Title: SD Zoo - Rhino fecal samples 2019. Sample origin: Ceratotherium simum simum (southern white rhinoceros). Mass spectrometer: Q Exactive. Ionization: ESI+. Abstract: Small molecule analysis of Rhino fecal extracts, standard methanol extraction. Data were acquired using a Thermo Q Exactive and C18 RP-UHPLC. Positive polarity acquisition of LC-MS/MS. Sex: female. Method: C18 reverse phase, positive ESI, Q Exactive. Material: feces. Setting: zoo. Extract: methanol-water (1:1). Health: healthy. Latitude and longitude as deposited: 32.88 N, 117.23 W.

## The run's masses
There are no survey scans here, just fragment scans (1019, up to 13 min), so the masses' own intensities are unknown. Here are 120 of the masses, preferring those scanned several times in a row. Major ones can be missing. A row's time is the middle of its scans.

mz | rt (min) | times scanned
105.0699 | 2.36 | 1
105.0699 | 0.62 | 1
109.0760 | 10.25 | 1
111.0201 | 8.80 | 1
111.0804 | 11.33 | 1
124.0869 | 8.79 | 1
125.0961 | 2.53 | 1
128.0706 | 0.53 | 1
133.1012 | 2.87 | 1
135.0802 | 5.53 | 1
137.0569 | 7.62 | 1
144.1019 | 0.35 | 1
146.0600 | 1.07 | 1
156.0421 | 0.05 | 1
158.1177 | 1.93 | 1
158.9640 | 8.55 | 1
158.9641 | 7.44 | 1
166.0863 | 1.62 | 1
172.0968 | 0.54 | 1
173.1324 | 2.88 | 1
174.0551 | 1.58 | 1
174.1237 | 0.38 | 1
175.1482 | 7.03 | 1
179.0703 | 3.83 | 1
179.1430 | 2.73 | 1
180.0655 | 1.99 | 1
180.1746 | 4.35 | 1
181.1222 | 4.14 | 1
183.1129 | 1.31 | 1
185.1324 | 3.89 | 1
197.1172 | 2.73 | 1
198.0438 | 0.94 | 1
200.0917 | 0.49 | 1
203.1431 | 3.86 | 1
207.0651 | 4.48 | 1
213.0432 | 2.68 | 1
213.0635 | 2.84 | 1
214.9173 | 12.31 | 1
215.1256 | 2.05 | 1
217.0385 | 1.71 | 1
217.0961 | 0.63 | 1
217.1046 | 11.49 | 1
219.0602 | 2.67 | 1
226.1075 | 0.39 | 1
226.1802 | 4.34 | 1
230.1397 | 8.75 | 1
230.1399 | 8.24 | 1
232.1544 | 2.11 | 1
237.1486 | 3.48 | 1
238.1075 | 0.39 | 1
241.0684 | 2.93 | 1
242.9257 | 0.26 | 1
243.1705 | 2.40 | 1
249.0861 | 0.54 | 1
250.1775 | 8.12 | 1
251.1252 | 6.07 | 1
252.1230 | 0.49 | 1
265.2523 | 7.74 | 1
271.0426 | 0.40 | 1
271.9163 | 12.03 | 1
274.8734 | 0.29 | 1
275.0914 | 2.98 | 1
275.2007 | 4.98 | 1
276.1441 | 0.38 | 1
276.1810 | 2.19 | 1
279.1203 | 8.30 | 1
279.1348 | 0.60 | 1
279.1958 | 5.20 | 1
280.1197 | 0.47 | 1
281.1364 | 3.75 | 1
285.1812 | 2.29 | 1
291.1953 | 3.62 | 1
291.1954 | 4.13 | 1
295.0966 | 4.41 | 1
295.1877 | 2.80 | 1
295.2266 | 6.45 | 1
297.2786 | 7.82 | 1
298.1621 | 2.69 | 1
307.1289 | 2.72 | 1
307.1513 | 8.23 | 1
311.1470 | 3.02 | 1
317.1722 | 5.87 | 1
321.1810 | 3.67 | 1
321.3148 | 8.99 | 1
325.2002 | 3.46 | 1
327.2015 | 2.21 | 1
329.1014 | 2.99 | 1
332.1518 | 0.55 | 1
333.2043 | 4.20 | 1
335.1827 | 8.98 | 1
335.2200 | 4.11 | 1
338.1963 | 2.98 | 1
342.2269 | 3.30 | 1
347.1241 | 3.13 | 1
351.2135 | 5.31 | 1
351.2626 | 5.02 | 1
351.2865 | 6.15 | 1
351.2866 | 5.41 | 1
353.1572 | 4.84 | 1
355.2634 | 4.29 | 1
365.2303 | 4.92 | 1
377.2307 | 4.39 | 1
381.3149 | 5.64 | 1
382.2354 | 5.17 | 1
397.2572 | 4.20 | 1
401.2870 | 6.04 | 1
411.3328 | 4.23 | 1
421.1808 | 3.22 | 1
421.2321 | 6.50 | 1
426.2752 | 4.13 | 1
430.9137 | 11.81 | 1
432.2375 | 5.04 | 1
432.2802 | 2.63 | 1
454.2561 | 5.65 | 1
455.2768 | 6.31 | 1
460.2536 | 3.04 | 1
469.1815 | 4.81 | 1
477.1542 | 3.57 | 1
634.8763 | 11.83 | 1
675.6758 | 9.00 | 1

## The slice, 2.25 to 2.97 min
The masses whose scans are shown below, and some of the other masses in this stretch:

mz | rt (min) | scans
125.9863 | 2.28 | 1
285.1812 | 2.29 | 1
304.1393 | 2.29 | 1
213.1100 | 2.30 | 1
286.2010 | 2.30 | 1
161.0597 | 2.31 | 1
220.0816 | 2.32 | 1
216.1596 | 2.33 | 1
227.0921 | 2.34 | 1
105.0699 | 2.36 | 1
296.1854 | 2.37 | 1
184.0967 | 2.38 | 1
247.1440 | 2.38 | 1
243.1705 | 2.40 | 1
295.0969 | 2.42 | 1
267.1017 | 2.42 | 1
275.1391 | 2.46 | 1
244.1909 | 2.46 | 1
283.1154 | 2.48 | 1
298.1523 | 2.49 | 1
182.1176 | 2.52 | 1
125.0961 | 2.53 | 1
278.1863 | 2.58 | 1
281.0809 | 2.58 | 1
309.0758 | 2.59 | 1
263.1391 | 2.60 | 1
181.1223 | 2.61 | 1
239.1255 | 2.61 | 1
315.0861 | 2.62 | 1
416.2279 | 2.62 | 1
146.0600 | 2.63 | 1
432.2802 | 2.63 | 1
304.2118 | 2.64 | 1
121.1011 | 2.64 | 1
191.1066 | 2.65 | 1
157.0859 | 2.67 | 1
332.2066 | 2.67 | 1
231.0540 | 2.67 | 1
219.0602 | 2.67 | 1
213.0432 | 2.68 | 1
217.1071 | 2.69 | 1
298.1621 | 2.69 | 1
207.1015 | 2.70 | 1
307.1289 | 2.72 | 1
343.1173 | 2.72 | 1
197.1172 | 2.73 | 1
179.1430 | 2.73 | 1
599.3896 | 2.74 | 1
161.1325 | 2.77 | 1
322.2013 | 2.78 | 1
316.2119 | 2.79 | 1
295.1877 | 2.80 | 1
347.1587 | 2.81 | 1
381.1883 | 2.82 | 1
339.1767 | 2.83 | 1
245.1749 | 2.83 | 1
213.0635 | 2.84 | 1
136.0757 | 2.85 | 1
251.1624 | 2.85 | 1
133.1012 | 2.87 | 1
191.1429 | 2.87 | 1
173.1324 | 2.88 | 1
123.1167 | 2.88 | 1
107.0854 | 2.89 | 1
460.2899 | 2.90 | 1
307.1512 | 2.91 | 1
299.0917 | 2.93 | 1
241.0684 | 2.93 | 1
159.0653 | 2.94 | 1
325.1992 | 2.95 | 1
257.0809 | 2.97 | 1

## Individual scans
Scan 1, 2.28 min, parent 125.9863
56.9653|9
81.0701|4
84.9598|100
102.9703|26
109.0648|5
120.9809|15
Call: Reads as calcium adduct ion (CaC3H4NO2+).

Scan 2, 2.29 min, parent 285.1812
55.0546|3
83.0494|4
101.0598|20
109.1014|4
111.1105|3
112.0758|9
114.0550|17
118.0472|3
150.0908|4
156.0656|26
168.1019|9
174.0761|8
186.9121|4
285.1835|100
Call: Tentative formulas, best first: C14H25N2O4+, score 0.67. If right, neutral C14H24N2O4, [M+H]+. Assuming C14H25N2O4+: fragments: 174.0761 C7H12NO4+, 168.1019 C9H14NO2+, 156.0656 C7H10NO3+, 150.0908 C9H12NO+, 114.0550 C5H8NO2+, 112.0758 C6H10NO+, 109.1014 C8H13+, 101.0598 C5H9O2+, 83.0494 C5H7O+, 55.0546 C4H7+.

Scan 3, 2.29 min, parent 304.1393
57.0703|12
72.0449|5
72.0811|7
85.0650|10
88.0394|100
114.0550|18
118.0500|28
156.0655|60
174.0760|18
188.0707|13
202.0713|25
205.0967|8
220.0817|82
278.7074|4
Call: Ion formula C13H22NO7+; adduct and structure open.
Fragment ions: 57.0703 = C4H9+; 72.0449 = C3H6NO+; 72.0811 = C4H10N+; 85.0650 = C5H9O+; 88.0394 = C3H6NO2+; 114.0550 = C5H8NO2+ (C8H14O5 lost); 118.0500 = C4H8NO3+ (C9H14O4 lost); 156.0655 = C7H10NO3+ (C6H12O4 lost); 174.0760 = C7H12NO4+ (C6H10O3 lost); 188.0707 = C11H10NO2+; 202.0713 = C8H12NO5+ (C5H10O2 lost); 220.0817 = C8H14NO6+ (C5H8O lost)

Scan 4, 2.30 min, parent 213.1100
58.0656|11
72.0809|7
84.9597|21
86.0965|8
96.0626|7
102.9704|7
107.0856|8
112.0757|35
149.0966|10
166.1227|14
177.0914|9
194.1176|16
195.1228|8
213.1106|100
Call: Small ions: 72.0809 C4H10N+.

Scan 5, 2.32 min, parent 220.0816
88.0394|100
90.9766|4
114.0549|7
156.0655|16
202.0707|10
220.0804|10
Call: Ion formula C8H14NO6+; adduct and structure open. Class: Carboxylic acids and derivatives.
Fragment ions: 88.0394 = C3H6NO2+ (C5H8O4 lost); 114.0549 = C5H8NO2+ (C3H6O4 lost); 156.0655 = C7H10NO3+ (CH2O2 + H2O lost); 202.0707 = C8H12NO5+ (H2O lost); 220.0804 = C8H14NO6+ (precursor)

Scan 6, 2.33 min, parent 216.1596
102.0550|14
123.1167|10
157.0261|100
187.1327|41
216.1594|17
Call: Ion formula C11H22NO3+; adduct and structure open. A better scan would help confirm this. Much of the strong signal is not assigned to this ion.

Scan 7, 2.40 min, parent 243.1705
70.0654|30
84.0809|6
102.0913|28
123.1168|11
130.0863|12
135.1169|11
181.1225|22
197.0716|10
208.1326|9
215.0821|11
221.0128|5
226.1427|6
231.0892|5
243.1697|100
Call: Tentative composition C12H23N2O3+.
Fragment ions: 70.0654 = C4H8N+ (C8H15NO3 lost); 84.0809 = C5H10N+ (C7H13NO3 lost); 102.0913 = C5H12NO+ (C7H11NO2 lost); 123.1168 = C9H15+ (C3H8N2O3 lost); 130.0863 = C6H12NO2+ (C6H11NO lost); 135.1169 = C10H15+ (C2H8N2O3 lost); 181.1225 = C11H17O2+ (CH6N2O lost); 208.1326 = C12H18NO2+ (H2O + NH3 lost); 243.1697 = C12H23N2O3+ (precursor)

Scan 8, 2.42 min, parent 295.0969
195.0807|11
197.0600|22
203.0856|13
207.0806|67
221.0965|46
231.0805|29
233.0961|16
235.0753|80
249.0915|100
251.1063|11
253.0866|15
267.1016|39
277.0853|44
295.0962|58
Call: Ion formula C18H15O4+; adduct and structure open.
Fragment ions: 195.0807 = C14H11O+ (C4H4O3 lost); 197.0600 = C13H9O2+ (C5H6O2 lost); 203.0856 = C16H11+ (C2H4O4 lost); 207.0806 = C15H11O+ (C3H4O3 lost); 221.0965 = C16H13O+ (C2H2O3 lost); 231.0805 = C17H11O+ (CH2O2 + H2O lost); 233.0961 = C17H13O+ (CH2O3 lost); 235.0753 = C16H11O2+ (C2H4O2 lost); 249.0915 = C17H13O2+ (CH2O2 lost); 251.1063 = C17H15O2+ (CO2 lost); 253.0866 = C16H13O3+ (C2H2O lost); 267.1016 = C17H15O3+ (CO lost); 277.0853 = C18H13O3+ (H2O lost); 295.0962 = C18H15O4+ (precursor)

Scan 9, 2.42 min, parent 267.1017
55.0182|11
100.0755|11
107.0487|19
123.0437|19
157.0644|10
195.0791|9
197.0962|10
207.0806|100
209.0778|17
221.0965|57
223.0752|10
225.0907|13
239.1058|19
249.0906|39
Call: Ion formula C17H15O3+; adduct and structure open.
Fragment ions: 55.0182 = C3H3O+; 107.0487 = C7H7O+ (C10H8O2 lost); 123.0437 = C7H7O2+ (C10H8O lost); 157.0644 = C11H9O+ (C6H6O2 lost); 197.0962 = C14H13O+ (C3H2O2 lost); 207.0806 = C15H11O+ (C2H4O2 lost); 221.0965 = C16H13O+ (CH2O2 lost); 223.0752 = C15H11O2+ (C2H4O lost); 225.0907 = C15H13O2+ (C2H2O lost); 239.1058 = C16H15O2+ (CO lost); 249.0906 = C17H13O2+ (H2O lost)

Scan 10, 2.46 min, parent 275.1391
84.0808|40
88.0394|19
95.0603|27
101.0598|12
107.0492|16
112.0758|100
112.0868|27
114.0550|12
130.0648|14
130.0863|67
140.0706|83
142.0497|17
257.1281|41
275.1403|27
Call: Ion C15H19N2O3+, likely [M+H]+ of C15H18N2O3; structure open.
Fragment ions: 84.0808 = C5H10N+ (C10H9NO3 lost); 88.0394 = C3H6NO2+ (C12H13NO lost); 95.0603 = C5H7N2+ (C10H12O3 lost); 101.0598 = C5H9O2+ (C10H10N2O lost); 107.0492 = C7H7O+ (C8H12N2O2 lost); 112.0758 = C6H10NO+ (C9H9NO2 lost); 114.0550 = C5H8NO2+ (C10H11NO lost); 130.0648 = C9H8N+ (C6H11NO3 lost); 130.0863 = C6H12NO2+ (C9H7NO lost); 140.0706 = C7H10NO2+ (C8H9NO lost); 142.0497 = C6H8NO3+ (C9H11N lost); 257.1281 = C15H17N2O2+ (H2O lost); 275.1403 = C15H19N2O3+ (precursor)
Ranked candidates for C15H18N2O3 [M+H]+: O=C(O)CCCCNCC(=O)c1c[nH]c2ccccc12 (in silico), p=0.10; not listed, p=0.90

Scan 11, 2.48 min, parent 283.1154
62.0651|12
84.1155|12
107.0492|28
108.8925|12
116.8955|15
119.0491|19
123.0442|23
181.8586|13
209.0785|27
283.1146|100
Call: Ion C12H20NaO6+, likely [M+Na]+ of C12H20O6; structure open.
Fragment ions: 107.0492 = C7H7O+; 119.0491 = C8H7O+; 123.0442 = C7H7O2+; 209.0785 = C9H14NaO4+ (C3H6O2 lost); 283.1146 = C12H20NaO6+ (precursor)
Ranked candidates for C12H20O6 [M+Na]+: 1,2,3-tripropanoylglycerol, CCC(=O)OCC(COC(=O)CC)OC(=O)CC, p=0.49; not listed, p=0.51

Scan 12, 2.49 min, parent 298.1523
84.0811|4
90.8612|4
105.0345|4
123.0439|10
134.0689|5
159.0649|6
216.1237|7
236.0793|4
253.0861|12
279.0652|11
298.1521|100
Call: Ion formula C15H21N3NaO2+; adduct and structure open. This ion alone may not settle the call.
Fragment ions: 84.0811 = C5H10N+; 105.0345 = C7H5O+ (C8H16N3NaO lost); 123.0439 = C7H7O2+ (C8H14N3Na lost); 134.0689 = C5H9N3Na+ (C10H12O2 lost); 159.0649 = C8H10NNaO+•; 216.1237 = C11H17N2NaO+•; 298.1521 = C15H21N3NaO2+ (precursor)

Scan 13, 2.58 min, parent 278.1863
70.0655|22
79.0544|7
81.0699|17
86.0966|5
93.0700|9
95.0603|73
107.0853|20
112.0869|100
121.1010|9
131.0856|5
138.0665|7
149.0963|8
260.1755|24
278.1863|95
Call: Ion C15H24N3O2+, likely [M+H]+ of C15H23N3O2; structure open.
Fragment ions: 70.0655 = C4H8N+; 79.0544 = C6H7+ (C9H17N3O2 lost); 81.0699 = C6H9+ (C9H15N3O2 lost); 86.0966 = C5H12N+ (C10H12N2O2 lost); 93.0700 = C7H9+ (C8H15N3O2 lost); 95.0603 = C5H7N2+ (C10H17NO2 lost); 107.0853 = C8H11+ (C7H13N3O2 lost); 112.0869 = C5H10N3+ (C10H14O2 lost); 121.1010 = C9H13+ (C6H11N3O2 lost); 131.0856 = C10H11+ (C5H13N3O2 lost); 138.0665 = C6H8N3O+ (C9H16O lost); 149.0963 = C10H13O+ (C5H11N3O lost); 260.1755 = C15H22N3O+ (H2O lost); 278.1863 = C15H24N3O2+ (precursor)

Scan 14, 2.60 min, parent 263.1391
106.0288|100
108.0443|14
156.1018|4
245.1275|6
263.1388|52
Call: Ion formula C14H19N2O3+; adduct and structure open. Class: Pyridines and derivatives.
Fragment ions: 106.0288 = C6H4NO+ (C8H15NO2 lost); 108.0443 = C6H6NO+ (C8H13NO2 lost); 156.1018 = C8H14NO2+ (C6H5NO lost); 245.1275 = C14H17N2O2+ (H2O lost); 263.1388 = C14H19N2O3+ (precursor)

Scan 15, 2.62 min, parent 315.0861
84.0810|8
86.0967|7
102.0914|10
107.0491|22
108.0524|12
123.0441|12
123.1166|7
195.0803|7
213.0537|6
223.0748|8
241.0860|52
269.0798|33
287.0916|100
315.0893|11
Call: Ion formula C17H15O6+; adduct and structure open.
Fragment ions: 107.0491 = C7H7O+; 123.0441 = C7H7O2+ (C10H8O4 lost); 195.0803 = C14H11O+ (C3H4O5 lost); 213.0537 = C13H9O3+ (C4H6O3 lost); 223.0748 = C15H11O2+ (C2H4O4 lost); 241.0860 = C15H13O3+ (C2H2O3 lost); 287.0916 = C16H15O5+ (CO lost); 315.0893 = C17H15O6+ (precursor)

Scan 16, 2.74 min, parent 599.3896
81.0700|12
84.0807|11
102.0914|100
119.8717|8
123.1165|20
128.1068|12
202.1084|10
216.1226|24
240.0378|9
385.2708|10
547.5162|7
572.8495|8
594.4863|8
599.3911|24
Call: Tentative formulas, best first: C31H55N2O9+, score 0.52. Assuming C31H55N2O9+: peaks explained: 385.2708 C20H37N2O5+, 216.1226 C10H18NO4+, 202.1084 C9H16NO4+, 128.1068 C7H14NO+, 123.1165 C9H15+, 102.0914 C5H12NO+, 84.0807 C5H10N+, 81.0700 C6H9+.

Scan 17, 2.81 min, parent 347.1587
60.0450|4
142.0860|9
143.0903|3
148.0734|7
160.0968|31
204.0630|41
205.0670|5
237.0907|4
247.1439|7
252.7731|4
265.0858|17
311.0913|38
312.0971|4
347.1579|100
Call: Small ions: 160.0968 C7H14NO3+, 142.0860 C7H12NO2+.

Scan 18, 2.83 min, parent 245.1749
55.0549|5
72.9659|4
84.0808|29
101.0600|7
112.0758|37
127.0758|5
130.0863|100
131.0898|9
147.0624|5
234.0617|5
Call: Small ions: 127.0758 C7H11O2+, 101.0600 C5H9O2+, 84.0808 C5H10N+.

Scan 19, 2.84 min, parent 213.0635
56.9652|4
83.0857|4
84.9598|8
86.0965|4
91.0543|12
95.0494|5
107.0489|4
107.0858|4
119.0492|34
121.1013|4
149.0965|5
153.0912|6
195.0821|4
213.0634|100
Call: Ion formula C10H10N2NaO2+; adduct and structure open. This ion alone may not settle the call.
Fragment ions: 91.0543 = C7H7+ (C3H3N2NaO2 lost); 95.0494 = C6H7O+ (C4H3N2NaO lost); 107.0489 = C7H7O+ (C3H3N2NaO lost); 119.0492 = C8H7O+ (C2H3N2NaO lost); 213.0634 = C10H10N2NaO2+ (precursor)

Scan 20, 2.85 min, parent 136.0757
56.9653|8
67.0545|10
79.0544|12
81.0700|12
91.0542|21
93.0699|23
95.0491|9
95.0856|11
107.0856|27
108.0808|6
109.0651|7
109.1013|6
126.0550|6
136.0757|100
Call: Ion formula C8H10NO+; adduct and structure open.
Fragment ions: 67.0545 = C5H7+ (C3H3NO lost); 79.0544 = C6H7+ (C2H3NO lost); 81.0700 = C6H9+ (C2HNO lost); 91.0542 = C7H7+ (CH3NO lost); 93.0699 = C7H9+ (HNCO lost); 95.0491 = C6H7O+ (C2H3N lost); 108.0808 = C7H10N+ (CO lost); 109.0651 = C7H9O+ (HCN lost); 136.0757 = C8H10NO+ (precursor)

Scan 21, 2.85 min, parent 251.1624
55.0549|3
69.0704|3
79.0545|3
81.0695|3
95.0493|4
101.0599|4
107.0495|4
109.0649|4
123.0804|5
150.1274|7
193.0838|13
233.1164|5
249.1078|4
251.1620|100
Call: Tentative composition C13H24NaO3+. A better scan would help confirm this.
Fragment ions: 55.0549 = C4H7+ (C9H17NaO3 lost); 69.0704 = C5H9+ (C8H15NaO3 lost); 79.0545 = C6H7+; 81.0695 = C6H9+ (C7H15NaO3 lost); 95.0493 = C6H7O+; 101.0599 = C5H9O2+ (C8H15NaO lost); 107.0495 = C7H7O+; 109.0649 = C7H9O+; 123.0804 = C8H11O+; 193.0838 = C9H14NaO3+ (C4H10 lost); 251.1620 = C13H24NaO3+ (precursor)
Ranked candidates for C13H24O3 [M+Na]+: menthyl lactate, CC1CCC(C(C)C)C(OC(=O)C(C)O)C1, p=0.23; not listed, p=0.77

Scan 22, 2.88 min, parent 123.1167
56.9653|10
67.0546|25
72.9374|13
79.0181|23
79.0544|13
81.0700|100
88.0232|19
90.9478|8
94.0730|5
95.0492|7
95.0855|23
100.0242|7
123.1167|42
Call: Ion formula C9H15+; adduct and structure open.
Fragment ions: 67.0546 = C5H7+ (C4H8 lost); 79.0544 = C6H7+ (C3H8 lost); 81.0700 = C6H9+ (C3H6 lost); 95.0855 = C7H11+ (C2H4 lost); 123.1167 = C9H15+ (precursor)

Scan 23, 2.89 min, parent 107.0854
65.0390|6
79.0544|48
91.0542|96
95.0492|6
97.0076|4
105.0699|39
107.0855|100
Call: Ion formula C8H11+; adduct and structure open.
Fragment ions: 65.0390 = C5H5+ (C3H6 lost); 79.0544 = C6H7+ (C2H4 lost); 91.0542 = C7H7+ (CH4 lost); 107.0855 = C8H11+ (precursor)

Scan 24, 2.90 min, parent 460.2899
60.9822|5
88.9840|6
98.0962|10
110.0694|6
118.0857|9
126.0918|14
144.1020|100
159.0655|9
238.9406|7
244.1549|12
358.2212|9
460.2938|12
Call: Small ions: 159.0655 C7H11O4+, 144.1020 C7H14NO2+, 126.0918 C7H12NO+, 98.0962 C6H12N+. Tentative formulas, best first: C23H42NO8+, score 0.48.

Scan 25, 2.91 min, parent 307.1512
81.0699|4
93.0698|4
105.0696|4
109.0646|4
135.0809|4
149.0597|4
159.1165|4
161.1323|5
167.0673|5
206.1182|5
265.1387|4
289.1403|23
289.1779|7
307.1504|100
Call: Tentative composition C15H24NaO5+. A better scan would help confirm this.
Fragment ions: 81.0699 = C6H9+; 93.0698 = C7H9+; 105.0696 = C8H9+; 109.0646 = C7H9O+ (C8H15NaO4 lost); 135.0809 = C9H11O+ (C6H13NaO4 lost); 149.0597 = C9H9O2+; 159.1165 = C12H15+; 161.1323 = C12H17+ (C3H7NaO5 lost); 167.0673 = C7H12NaO3+ (C8H12O2 lost); 289.1403 = C15H22NaO4+ (H2O lost); 307.1504 = C15H24NaO5+ (precursor)

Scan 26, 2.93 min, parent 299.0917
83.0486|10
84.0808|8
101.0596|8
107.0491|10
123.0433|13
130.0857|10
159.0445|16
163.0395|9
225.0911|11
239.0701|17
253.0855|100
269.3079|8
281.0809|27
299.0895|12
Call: Ion formula C17H15O5+; adduct and structure open.
Fragment ions: 83.0486 = C5H7O+; 101.0596 = C5H9O2+ (C12H6O3 lost); 107.0491 = C7H7O+ (C10H8O4 lost); 123.0433 = C7H7O2+ (C10H8O3 lost); 159.0445 = C10H7O2+ (C7H8O3 lost); 163.0395 = C9H7O3+ (C8H8O2 lost); 225.0911 = C15H13O2+ (C2H2O3 lost); 239.0701 = C15H11O3+ (C2H4O2 lost); 253.0855 = C16H13O3+ (CH2O2 lost); 281.0809 = C17H13O4+ (H2O lost); 299.0895 = C17H15O5+ (precursor)

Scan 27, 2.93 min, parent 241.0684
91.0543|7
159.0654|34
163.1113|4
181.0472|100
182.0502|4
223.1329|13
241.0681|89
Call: Likely triacetin, CC(=O)OCC(COC(C)=O)OC(C)=O (C9H14O6, [M+Na]+). Class: Glycerolipids.
Fragment ions: 91.0543 = C7H7+; 159.0654 = C7H11O4+ (C2H3NaO2 lost); 181.0472 = C7H10NaO4+ (C2H4O2 lost); 241.0681 = C9H14NaO6+ (precursor)
Ranked candidates for C9H14O6 [M+Na]+: triacetin, CC(=O)OCC(COC(C)=O)OC(C)=O, p=0.88; not listed, p=0.12

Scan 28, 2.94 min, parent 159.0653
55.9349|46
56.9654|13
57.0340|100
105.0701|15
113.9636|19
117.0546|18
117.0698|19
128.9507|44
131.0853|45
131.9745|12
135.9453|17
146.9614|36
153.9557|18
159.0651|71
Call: Tentative composition C7H11O4+. May be an in-source fragment.

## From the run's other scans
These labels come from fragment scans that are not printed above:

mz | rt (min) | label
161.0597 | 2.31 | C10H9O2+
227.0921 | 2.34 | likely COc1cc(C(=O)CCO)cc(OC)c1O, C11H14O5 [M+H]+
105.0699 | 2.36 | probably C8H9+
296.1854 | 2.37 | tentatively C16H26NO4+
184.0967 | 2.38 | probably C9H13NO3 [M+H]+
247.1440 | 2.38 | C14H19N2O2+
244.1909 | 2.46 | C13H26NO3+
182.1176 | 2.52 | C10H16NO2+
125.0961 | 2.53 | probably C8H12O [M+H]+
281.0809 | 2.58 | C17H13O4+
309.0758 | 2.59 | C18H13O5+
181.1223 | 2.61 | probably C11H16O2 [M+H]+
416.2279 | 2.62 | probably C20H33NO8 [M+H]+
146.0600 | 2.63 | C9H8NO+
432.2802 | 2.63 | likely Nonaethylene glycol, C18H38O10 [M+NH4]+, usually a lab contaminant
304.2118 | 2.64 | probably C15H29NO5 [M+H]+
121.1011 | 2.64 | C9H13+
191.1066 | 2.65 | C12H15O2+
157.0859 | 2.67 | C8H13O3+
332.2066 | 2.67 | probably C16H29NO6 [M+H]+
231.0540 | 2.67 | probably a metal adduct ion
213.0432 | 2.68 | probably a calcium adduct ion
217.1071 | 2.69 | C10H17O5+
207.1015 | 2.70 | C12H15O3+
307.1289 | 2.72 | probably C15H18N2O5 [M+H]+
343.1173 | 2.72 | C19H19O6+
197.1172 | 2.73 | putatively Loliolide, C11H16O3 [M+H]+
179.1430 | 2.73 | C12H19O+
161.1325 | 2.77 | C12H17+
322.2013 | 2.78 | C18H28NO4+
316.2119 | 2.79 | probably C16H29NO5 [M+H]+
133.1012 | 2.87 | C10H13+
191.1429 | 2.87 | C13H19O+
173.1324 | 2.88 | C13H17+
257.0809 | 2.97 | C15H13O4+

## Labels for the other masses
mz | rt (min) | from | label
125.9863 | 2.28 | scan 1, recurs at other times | probably a calcium adduct ion (perhaps background, or a peak's tail)
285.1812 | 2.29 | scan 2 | no label
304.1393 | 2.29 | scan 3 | C13H22NO7+
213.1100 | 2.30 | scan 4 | no label
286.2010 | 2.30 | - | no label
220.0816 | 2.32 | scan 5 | C8H14NO6+
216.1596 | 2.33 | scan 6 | probably C11H22NO3+ (the spectrum may be mixed)
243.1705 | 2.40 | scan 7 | tentatively C12H23N2O3+
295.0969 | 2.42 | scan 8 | C18H15O4+
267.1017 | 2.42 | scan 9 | C17H15O3+
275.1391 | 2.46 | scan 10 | probably C15H18N2O3 [M+H]+
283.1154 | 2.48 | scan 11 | probably C12H20O6 [M+Na]+
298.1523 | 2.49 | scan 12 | probably C15H21N3NaO2+
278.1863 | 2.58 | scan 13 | probably C15H23N3O2 [M+H]+
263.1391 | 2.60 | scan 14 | C14H19N2O3+
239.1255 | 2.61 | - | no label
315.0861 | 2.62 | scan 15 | C17H15O6+
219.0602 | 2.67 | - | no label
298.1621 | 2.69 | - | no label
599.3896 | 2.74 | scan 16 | no label
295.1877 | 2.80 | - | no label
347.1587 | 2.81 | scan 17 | no label
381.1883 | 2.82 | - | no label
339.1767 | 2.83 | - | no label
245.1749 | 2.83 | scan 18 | no label
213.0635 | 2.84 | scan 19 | probably C10H10N2NaO2+
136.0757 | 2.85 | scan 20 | C8H10NO+
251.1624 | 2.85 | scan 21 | tentatively C13H24NaO3+
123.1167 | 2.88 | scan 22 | C9H15+
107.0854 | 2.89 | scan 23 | C8H11+
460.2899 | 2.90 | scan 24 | no label
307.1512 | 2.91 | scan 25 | tentatively C15H24NaO5+
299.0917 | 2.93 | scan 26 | C17H15O5+
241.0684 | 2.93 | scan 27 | likely triacetin, C9H14O6 [M+Na]+
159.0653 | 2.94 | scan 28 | tentatively C7H11O4+
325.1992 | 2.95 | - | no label